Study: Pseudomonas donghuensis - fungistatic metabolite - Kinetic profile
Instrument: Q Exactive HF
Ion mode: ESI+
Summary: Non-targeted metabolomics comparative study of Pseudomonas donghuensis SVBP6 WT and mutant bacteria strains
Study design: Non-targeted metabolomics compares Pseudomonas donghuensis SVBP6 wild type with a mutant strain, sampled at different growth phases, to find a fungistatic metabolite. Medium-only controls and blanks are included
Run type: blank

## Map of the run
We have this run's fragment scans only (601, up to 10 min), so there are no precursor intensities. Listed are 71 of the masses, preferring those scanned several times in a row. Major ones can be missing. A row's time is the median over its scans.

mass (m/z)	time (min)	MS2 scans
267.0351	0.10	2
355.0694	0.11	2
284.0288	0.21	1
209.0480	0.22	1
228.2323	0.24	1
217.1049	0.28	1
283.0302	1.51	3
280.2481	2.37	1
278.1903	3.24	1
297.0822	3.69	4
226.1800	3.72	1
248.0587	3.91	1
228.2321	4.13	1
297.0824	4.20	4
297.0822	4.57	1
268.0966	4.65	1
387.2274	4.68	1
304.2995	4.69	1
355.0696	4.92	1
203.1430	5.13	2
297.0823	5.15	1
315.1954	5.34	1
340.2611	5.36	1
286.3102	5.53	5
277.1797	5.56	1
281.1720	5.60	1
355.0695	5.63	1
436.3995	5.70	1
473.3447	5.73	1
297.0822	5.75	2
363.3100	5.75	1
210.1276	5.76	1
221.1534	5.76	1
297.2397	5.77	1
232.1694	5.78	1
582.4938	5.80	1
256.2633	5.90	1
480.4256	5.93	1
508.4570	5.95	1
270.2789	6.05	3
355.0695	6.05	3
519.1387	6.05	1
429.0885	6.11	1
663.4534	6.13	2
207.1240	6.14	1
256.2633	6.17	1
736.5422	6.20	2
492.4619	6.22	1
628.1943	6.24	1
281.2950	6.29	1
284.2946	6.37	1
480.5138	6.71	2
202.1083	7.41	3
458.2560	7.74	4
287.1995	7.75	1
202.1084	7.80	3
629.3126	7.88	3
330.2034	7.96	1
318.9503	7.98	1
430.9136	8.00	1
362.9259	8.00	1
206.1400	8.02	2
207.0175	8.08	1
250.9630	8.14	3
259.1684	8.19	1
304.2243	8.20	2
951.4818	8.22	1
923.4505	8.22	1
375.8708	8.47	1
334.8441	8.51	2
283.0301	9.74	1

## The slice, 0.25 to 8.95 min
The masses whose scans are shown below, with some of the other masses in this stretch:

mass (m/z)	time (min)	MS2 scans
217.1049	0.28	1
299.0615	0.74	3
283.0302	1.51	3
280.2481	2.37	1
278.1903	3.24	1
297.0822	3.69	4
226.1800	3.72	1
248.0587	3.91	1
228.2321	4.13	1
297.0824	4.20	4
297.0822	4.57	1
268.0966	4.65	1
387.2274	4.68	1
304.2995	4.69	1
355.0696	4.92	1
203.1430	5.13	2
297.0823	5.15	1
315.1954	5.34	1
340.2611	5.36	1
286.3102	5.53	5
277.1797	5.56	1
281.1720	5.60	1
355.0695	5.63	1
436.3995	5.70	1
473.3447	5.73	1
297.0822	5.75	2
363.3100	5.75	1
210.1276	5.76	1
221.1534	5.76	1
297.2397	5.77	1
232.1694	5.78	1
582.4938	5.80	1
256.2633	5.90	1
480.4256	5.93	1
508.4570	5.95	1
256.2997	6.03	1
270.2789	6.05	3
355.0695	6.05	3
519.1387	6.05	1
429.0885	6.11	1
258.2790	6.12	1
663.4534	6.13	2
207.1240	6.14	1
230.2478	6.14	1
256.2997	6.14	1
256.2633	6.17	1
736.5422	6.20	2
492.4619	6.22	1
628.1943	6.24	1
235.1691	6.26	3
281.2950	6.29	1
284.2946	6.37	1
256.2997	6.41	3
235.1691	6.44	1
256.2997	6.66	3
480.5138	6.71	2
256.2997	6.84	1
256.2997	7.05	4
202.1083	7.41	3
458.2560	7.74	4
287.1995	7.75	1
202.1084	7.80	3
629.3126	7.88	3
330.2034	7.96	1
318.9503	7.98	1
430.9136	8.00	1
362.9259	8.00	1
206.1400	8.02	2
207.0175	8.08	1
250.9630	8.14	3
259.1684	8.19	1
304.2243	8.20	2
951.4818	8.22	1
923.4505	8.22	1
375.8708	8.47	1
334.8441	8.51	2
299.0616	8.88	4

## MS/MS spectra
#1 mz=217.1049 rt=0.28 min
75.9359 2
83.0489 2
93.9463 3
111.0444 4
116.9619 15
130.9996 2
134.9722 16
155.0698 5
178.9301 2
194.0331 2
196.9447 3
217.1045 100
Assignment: By mass alone: 83.0489 C5H7O+.

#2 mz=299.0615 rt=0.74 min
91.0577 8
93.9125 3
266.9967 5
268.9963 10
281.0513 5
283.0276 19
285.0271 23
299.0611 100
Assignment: Likely metal adduct ion.

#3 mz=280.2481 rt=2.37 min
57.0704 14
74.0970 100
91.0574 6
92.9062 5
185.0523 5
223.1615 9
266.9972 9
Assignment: By mass alone: 74.0970 C4H12N+, 57.0704 C4H9+.

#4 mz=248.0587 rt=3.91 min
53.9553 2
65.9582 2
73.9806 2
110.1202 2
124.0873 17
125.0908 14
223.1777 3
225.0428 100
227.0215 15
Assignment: Likely siloxane background ion.

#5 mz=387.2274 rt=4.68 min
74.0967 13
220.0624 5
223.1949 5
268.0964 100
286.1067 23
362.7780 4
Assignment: Tentative composition C22H31N2O4+. Some main peaks are unassigned, so the spectrum may be mixed.

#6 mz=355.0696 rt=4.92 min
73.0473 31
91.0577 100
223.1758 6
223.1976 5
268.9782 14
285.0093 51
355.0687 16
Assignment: Likely siloxane background ion.

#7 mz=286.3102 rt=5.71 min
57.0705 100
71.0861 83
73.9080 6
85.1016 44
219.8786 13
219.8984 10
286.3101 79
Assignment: Ion formula C18H40NO+; adduct and structure open.
Annotated peaks:
57.0705: C4H9+
71.0861: C5H11+
85.1016: C6H13+
286.3101: precursor

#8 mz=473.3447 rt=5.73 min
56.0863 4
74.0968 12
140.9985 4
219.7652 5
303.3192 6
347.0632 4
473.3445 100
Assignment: Ion formula C24H50NaO7+; adduct and structure open. This ion alone may not settle the call.

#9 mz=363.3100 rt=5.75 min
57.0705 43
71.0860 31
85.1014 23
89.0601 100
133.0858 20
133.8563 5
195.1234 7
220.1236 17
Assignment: [M+H]+ of C20H42O5; probably 3,6,9,12-Tetraoxatetracosan-1-ol, CCCCCCCCCCCCOCCOCCOCCOCCO or a near isomer.
Annotated peaks:
57.0705: C4H9+
71.0860: C5H11+
85.1014: C6H13+
195.1234: C8H19O5+

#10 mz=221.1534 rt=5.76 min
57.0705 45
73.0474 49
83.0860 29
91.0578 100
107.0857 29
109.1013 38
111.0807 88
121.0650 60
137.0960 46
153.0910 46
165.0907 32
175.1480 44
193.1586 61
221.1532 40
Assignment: Ion formula C14H21O2+; adduct and structure open.
Annotated peaks:
57.0705: C4H9+
83.0860: C6H11+
107.0857: C8H11+
109.1013: C8H13+
111.0807: C7H11O+
121.0650: C8H9O+
137.0960: C9H13O+ (C5H8O lost)
153.0910: C9H13O2+ (C5H8 lost)
165.0907: C10H13O2+ (C4H8 lost)
175.1480: C13H19+ (CH2O2 lost)
193.1586: C13H21O+ (CO lost)
221.1532: precursor

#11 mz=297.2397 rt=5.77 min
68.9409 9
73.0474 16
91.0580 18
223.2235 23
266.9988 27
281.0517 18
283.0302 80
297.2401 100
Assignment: Likely siloxane background ion.

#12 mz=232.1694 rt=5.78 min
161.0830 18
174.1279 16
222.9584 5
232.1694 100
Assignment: Likely formula C15H21NO ([M+H]+, ion C15H22NO+).
Annotated peaks:
161.0830: C10H11NO+•
174.1279: C12H16N+ (C3H6O lost)
232.1694: precursor

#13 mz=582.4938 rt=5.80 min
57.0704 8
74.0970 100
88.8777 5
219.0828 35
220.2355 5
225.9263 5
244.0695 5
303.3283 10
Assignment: By mass alone: 74.0970 C4H12N+, 57.0704 C4H9+.

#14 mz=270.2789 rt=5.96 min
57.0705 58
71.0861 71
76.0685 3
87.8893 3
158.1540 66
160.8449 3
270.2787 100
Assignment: Likely formula C17H35NO ([M+H]+, ion C17H36NO+).
Structure candidates for C17H35NO [M+H]+, most likely first:
N,N-bis(2-ethylhexyl)formamide, CCCCC(CC)CN(C=O)CC(CC)CCCC (0.28)
N,N-dioctylformamide, CCCCCCCCN(C=O)CCCCCCCC (0.06)
N-octylnonanamide, CCCCCCCCNC(=O)CCCCCCCC (0.04)
something else (0.62)
Annotated peaks:
57.0705: C4H9+
71.0861: C5H11+
158.1540: C9H20NO+
270.2787: precursor

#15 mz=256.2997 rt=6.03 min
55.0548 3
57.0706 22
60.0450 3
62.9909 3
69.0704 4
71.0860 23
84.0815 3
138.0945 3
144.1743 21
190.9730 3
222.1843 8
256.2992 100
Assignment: Ion formula C17H38N+; adduct and structure open. Class: Organonitrogen compounds.
Annotated peaks:
55.0548: C4H7+
57.0706: C4H9+
69.0704: C5H9+
71.0860: C5H11+
144.1743: C9H22N+
256.2992: precursor

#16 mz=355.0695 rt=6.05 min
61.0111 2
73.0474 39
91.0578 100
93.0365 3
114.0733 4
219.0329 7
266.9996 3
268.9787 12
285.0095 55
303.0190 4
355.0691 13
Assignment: Likely siloxane background ion.

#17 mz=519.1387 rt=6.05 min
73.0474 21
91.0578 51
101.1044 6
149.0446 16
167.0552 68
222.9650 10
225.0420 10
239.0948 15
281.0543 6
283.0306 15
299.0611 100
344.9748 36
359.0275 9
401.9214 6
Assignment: Likely siloxane background ion.

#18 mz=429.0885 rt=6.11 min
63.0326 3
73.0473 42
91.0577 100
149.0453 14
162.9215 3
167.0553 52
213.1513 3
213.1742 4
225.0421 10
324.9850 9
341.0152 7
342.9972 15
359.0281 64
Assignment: Likely siloxane background ion.

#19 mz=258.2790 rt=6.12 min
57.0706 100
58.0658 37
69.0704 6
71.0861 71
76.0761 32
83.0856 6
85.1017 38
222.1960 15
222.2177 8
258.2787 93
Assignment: Likely formula C16H35NO ([M+H]+, ion C16H36NO+).
Annotated peaks:
57.0706: C4H9+
58.0658: C3H8N+
69.0704: C5H9+
71.0861: C5H11+
76.0761: C3H10NO+
83.0856: C6H11+
85.1017: C6H13+
258.2787: precursor

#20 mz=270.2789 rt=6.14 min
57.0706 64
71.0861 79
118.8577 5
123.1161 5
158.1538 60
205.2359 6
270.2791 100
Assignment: Likely formula C17H35NO ([M+H]+, ion C17H36NO+).
Structure candidates for C17H35NO [M+H]+, most likely first:
N,N-bis(2-ethylhexyl)formamide, CCCCC(CC)CN(C=O)CC(CC)CCCC (0.28)
N,N-dioctylformamide, CCCCCCCCN(C=O)CCCCCCCC (0.06)
N-octylnonanamide, CCCCCCCCNC(=O)CCCCCCCC (0.04)
something else (0.62)
Annotated peaks:
57.0706: C4H9+
71.0861: C5H11+
123.1161: C9H15+
158.1538: C9H20NO+
270.2791: precursor

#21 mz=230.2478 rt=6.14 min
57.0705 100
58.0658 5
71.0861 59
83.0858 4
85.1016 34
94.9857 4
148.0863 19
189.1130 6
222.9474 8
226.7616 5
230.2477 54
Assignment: Ion formula C14H32NO+; adduct and structure open.
Annotated peaks:
57.0705: C4H9+
58.0658: C3H8N+
71.0861: C5H11+
83.0858: C6H11+
85.1016: C6H13+
230.2477: precursor

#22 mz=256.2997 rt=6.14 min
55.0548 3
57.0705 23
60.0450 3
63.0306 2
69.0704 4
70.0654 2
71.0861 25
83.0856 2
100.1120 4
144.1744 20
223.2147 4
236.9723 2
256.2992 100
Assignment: Ion formula C17H38N+; adduct and structure open.
Annotated peaks:
55.0548: C4H7+
57.0705: C4H9+
69.0704: C5H9+
71.0861: C5H11+
83.0856: C6H11+
100.1120: C6H14N+
144.1744: C9H22N+
256.2992: precursor

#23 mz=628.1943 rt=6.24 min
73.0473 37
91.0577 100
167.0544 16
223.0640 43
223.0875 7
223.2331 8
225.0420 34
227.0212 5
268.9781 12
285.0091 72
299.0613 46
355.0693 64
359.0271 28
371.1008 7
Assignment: Likely siloxane background ion.

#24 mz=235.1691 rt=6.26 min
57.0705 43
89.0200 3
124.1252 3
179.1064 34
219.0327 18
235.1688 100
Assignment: Likely formula C15H22O2 ([M+H]+, ion C15H23O2+).
Structure candidates for C15H22O2 [M+H]+, most likely first:
3,5-Ditert-butyl-4-hydroxybenzaldehyde, CC(C)(C)c1cc(C=O)cc(C(C)(C)C)c1O (0.34)
3,5-Di-tert-butylsalicylaldehyde, CC(C)(C)c1cc(C=O)c(O)c(C(C)(C)C)c1 (0.05)
something else (0.61)
Annotated peaks:
57.0705: C4H9+
179.1064: C11H15O2+ (C4H8 lost)
235.1688: precursor

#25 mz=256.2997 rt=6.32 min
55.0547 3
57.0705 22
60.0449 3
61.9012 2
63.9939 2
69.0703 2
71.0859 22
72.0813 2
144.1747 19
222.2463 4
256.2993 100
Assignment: Ion formula C17H38N+; adduct and structure open. Class: Organonitrogen compounds.
Annotated peaks:
55.0547: C4H7+
57.0705: C4H9+
69.0703: C5H9+
71.0859: C5H11+
72.0813: C4H10N+
144.1747: C9H22N+
256.2993: precursor

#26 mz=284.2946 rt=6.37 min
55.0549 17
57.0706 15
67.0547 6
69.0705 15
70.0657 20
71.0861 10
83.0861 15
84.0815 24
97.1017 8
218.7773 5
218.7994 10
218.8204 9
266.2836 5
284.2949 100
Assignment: Likely formula C18H37NO ([M+H]+, ion C18H38NO+).
Structure candidates for C18H37NO [M+H]+, most likely first:
N-octadecylidenehydroxylamine, CCCCCCCCCCCCCCCCCC=NO (0.18)
something else (0.82)
Annotated peaks:
55.0549: C4H7+
57.0706: C4H9+
67.0547: C5H7+
69.0705: C5H9+
70.0657: C4H8N+
71.0861: C5H11+
83.0861: C6H11+
84.0815: C5H10N+
97.1017: C7H13+
266.2836: C18H36N+ (H2O lost)
284.2949: precursor

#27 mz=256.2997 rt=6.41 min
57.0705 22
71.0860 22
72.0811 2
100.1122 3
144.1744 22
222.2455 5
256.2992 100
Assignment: Ion formula C17H38N+; adduct and structure open.
Annotated peaks:
57.0705: C4H9+
71.0860: C5H11+
72.0811: C4H10N+
100.1122: C6H14N+
144.1744: C9H22N+
256.2992: precursor

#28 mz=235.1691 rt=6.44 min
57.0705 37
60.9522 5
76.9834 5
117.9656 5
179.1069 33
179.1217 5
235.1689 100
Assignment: Likely formula C15H22O2 ([M+H]+, ion C15H23O2+).
Structure candidates for C15H22O2 [M+H]+, most likely first:
3,5-Ditert-butyl-4-hydroxybenzaldehyde, CC(C)(C)c1cc(C=O)cc(C(C)(C)C)c1O (0.47)
3,5-Di-tert-butylsalicylaldehyde, CC(C)(C)c1cc(C=O)c(O)c(C(C)(C)C)c1 (0.04)
something else (0.49)
Annotated peaks:
57.0705: C4H9+
179.1069: C11H15O2+ (C4H8 lost)
235.1689: precursor

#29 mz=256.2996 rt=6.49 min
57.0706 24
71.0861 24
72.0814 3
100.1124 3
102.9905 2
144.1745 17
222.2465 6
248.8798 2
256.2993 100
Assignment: Ion formula C17H38N+; adduct and structure open.
Annotated peaks:
57.0706: C4H9+
71.0861: C5H11+
72.0814: C4H10N+
100.1124: C6H14N+
144.1745: C9H22N+
256.2993: precursor

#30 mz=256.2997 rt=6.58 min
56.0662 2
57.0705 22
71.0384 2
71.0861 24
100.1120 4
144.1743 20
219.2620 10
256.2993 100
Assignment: Ion formula C17H38N+; adduct and structure open.
Annotated peaks:
57.0705: C4H9+
71.0861: C5H11+
100.1120: C6H14N+
144.1743: C9H22N+
256.2993: precursor

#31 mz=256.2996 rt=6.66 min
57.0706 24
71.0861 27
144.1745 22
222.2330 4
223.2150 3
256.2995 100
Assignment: Ion formula C17H38N+; adduct and structure open.
Annotated peaks:
57.0706: C4H9+
71.0861: C5H11+
144.1745: C9H22N+
256.2995: precursor

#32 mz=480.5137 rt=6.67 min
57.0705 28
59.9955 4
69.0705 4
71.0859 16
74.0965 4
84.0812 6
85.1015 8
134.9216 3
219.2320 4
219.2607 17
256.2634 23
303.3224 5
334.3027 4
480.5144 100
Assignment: Ion formula C32H66NO+; adduct and structure open.
Structure candidates for C32H65NO [M+H]+, most likely first:
N-hexadecylhexadecanamide, CCCCCCCCCCCCCCCCNC(=O)CCCCCCCCCCCCCCC (0.10)
something else (0.90)
Annotated peaks:
57.0705: C4H9+
69.0705: C5H9+
71.0859: C5H11+
74.0965: C4H12N+
84.0812: C5H10N+
85.1015: C6H13+
256.2634: C16H34NO+
480.5144: precursor

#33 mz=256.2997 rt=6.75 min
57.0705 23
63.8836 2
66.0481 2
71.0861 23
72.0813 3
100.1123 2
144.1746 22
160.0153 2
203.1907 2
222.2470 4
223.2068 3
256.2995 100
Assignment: Ion formula C17H38N+; adduct and structure open. Class: Organonitrogen compounds.
Annotated peaks:
57.0705: C4H9+
71.0861: C5H11+
72.0813: C4H10N+
100.1123: C6H14N+
144.1746: C9H22N+
256.2995: precursor

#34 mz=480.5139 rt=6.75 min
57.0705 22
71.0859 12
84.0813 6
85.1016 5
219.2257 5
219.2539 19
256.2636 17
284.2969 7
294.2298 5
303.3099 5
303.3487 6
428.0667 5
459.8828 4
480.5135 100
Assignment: Tentative composition C32H66NO+.
Annotated peaks:
57.0705: C4H9+
71.0859: C5H11+
84.0813: C5H10N+
85.1016: C6H13+
256.2636: C16H34NO+
480.5135: precursor

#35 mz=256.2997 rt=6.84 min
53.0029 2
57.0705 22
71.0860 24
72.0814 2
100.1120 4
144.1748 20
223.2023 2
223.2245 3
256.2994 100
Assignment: Ion formula C17H38N+; adduct and structure open.
Annotated peaks:
57.0705: C4H9+
71.0860: C5H11+
72.0814: C4H10N+
100.1120: C6H14N+
144.1748: C9H22N+
256.2994: precursor

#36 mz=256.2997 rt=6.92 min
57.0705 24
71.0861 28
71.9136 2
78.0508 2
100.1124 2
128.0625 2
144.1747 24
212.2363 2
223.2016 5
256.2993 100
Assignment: Ion formula C17H38N+; adduct and structure open.
Annotated peaks:
57.0705: C4H9+
71.0861: C5H11+
100.1124: C6H14N+
144.1747: C9H22N+
256.2993: precursor

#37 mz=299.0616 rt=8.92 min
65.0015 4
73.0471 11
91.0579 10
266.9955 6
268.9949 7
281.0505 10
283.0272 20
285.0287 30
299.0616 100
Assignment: Likely metal adduct ion.

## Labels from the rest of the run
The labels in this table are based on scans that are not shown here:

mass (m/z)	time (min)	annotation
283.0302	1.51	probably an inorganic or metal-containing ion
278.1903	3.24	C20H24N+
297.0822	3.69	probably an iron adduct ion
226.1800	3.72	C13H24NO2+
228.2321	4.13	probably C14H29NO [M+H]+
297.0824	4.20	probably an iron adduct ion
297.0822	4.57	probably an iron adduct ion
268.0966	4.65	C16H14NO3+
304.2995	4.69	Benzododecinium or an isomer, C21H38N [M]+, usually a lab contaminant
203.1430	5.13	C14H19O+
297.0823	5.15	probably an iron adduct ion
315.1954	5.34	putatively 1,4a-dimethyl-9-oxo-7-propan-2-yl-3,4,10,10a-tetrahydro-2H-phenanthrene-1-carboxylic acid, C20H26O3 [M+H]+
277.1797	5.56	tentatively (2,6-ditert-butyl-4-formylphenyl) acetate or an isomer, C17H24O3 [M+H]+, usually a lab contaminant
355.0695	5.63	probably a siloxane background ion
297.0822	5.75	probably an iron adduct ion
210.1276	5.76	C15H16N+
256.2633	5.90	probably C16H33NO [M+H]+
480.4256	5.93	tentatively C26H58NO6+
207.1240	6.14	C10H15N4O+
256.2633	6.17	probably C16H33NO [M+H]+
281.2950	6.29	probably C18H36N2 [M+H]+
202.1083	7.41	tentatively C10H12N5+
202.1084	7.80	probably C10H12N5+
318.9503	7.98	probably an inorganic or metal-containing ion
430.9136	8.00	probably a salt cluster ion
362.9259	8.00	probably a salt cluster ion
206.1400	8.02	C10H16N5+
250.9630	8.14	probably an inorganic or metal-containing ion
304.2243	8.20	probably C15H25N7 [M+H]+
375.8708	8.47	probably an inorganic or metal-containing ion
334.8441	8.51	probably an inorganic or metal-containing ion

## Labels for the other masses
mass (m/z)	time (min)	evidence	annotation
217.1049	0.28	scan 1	unknown
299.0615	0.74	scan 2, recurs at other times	probably a metal adduct ion (perhaps background, or a peak's tail)
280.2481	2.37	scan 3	unknown
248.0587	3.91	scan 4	probably a siloxane background ion
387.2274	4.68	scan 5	tentatively C22H31N2O4+ (the spectrum may be mixed)
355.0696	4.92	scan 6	probably a siloxane background ion
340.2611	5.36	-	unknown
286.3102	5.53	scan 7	C18H40NO+
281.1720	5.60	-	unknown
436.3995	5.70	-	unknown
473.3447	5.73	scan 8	probably C24H50NaO7+
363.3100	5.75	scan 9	likely 3,6,9,12-Tetraoxatetracosan-1-ol or an isomer, C20H42O5 [M+H]+, usually a lab contaminant
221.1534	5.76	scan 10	C14H21O2+
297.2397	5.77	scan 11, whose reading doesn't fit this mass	unknown
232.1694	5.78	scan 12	probably C15H21NO [M+H]+
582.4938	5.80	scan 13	unknown
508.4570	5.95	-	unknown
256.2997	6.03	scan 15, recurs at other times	C17H38N+ (perhaps background, or a peak's tail)
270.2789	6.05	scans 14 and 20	probably C17H35NO [M+H]+
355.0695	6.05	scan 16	probably a siloxane background ion
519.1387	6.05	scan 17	probably a siloxane background ion
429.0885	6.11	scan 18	probably a siloxane background ion
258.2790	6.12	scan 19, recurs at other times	probably C16H35NO [M+H]+ (perhaps background, or a peak's tail)
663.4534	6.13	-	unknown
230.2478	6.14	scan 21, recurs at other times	C14H32NO+ (perhaps background, or a peak's tail)
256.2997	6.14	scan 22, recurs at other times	C17H38N+ (perhaps background, or a peak's tail)
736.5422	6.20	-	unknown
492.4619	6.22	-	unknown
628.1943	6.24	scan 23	probably a siloxane background ion
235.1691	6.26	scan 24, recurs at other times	probably C15H22O2 [M+H]+ (perhaps background, or a peak's tail)
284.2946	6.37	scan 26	probably C18H37NO [M+H]+
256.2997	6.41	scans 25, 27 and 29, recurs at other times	C17H38N+ (perhaps background, or a peak's tail)
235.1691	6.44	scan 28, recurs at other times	probably C15H22O2 [M+H]+ (perhaps background, or a peak's tail)
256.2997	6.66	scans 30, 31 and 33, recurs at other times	C17H38N+ (perhaps background, or a peak's tail)
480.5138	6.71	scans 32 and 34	C32H66NO+
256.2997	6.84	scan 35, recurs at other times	C17H38N+ (perhaps background, or a peak's tail)
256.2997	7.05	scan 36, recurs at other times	C17H38N+ (perhaps background, or a peak's tail)
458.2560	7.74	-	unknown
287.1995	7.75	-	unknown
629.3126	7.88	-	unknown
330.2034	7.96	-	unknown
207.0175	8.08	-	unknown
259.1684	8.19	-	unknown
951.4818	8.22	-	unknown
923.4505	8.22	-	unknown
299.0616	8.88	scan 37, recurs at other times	probably a metal adduct ion (perhaps background, or a peak's tail)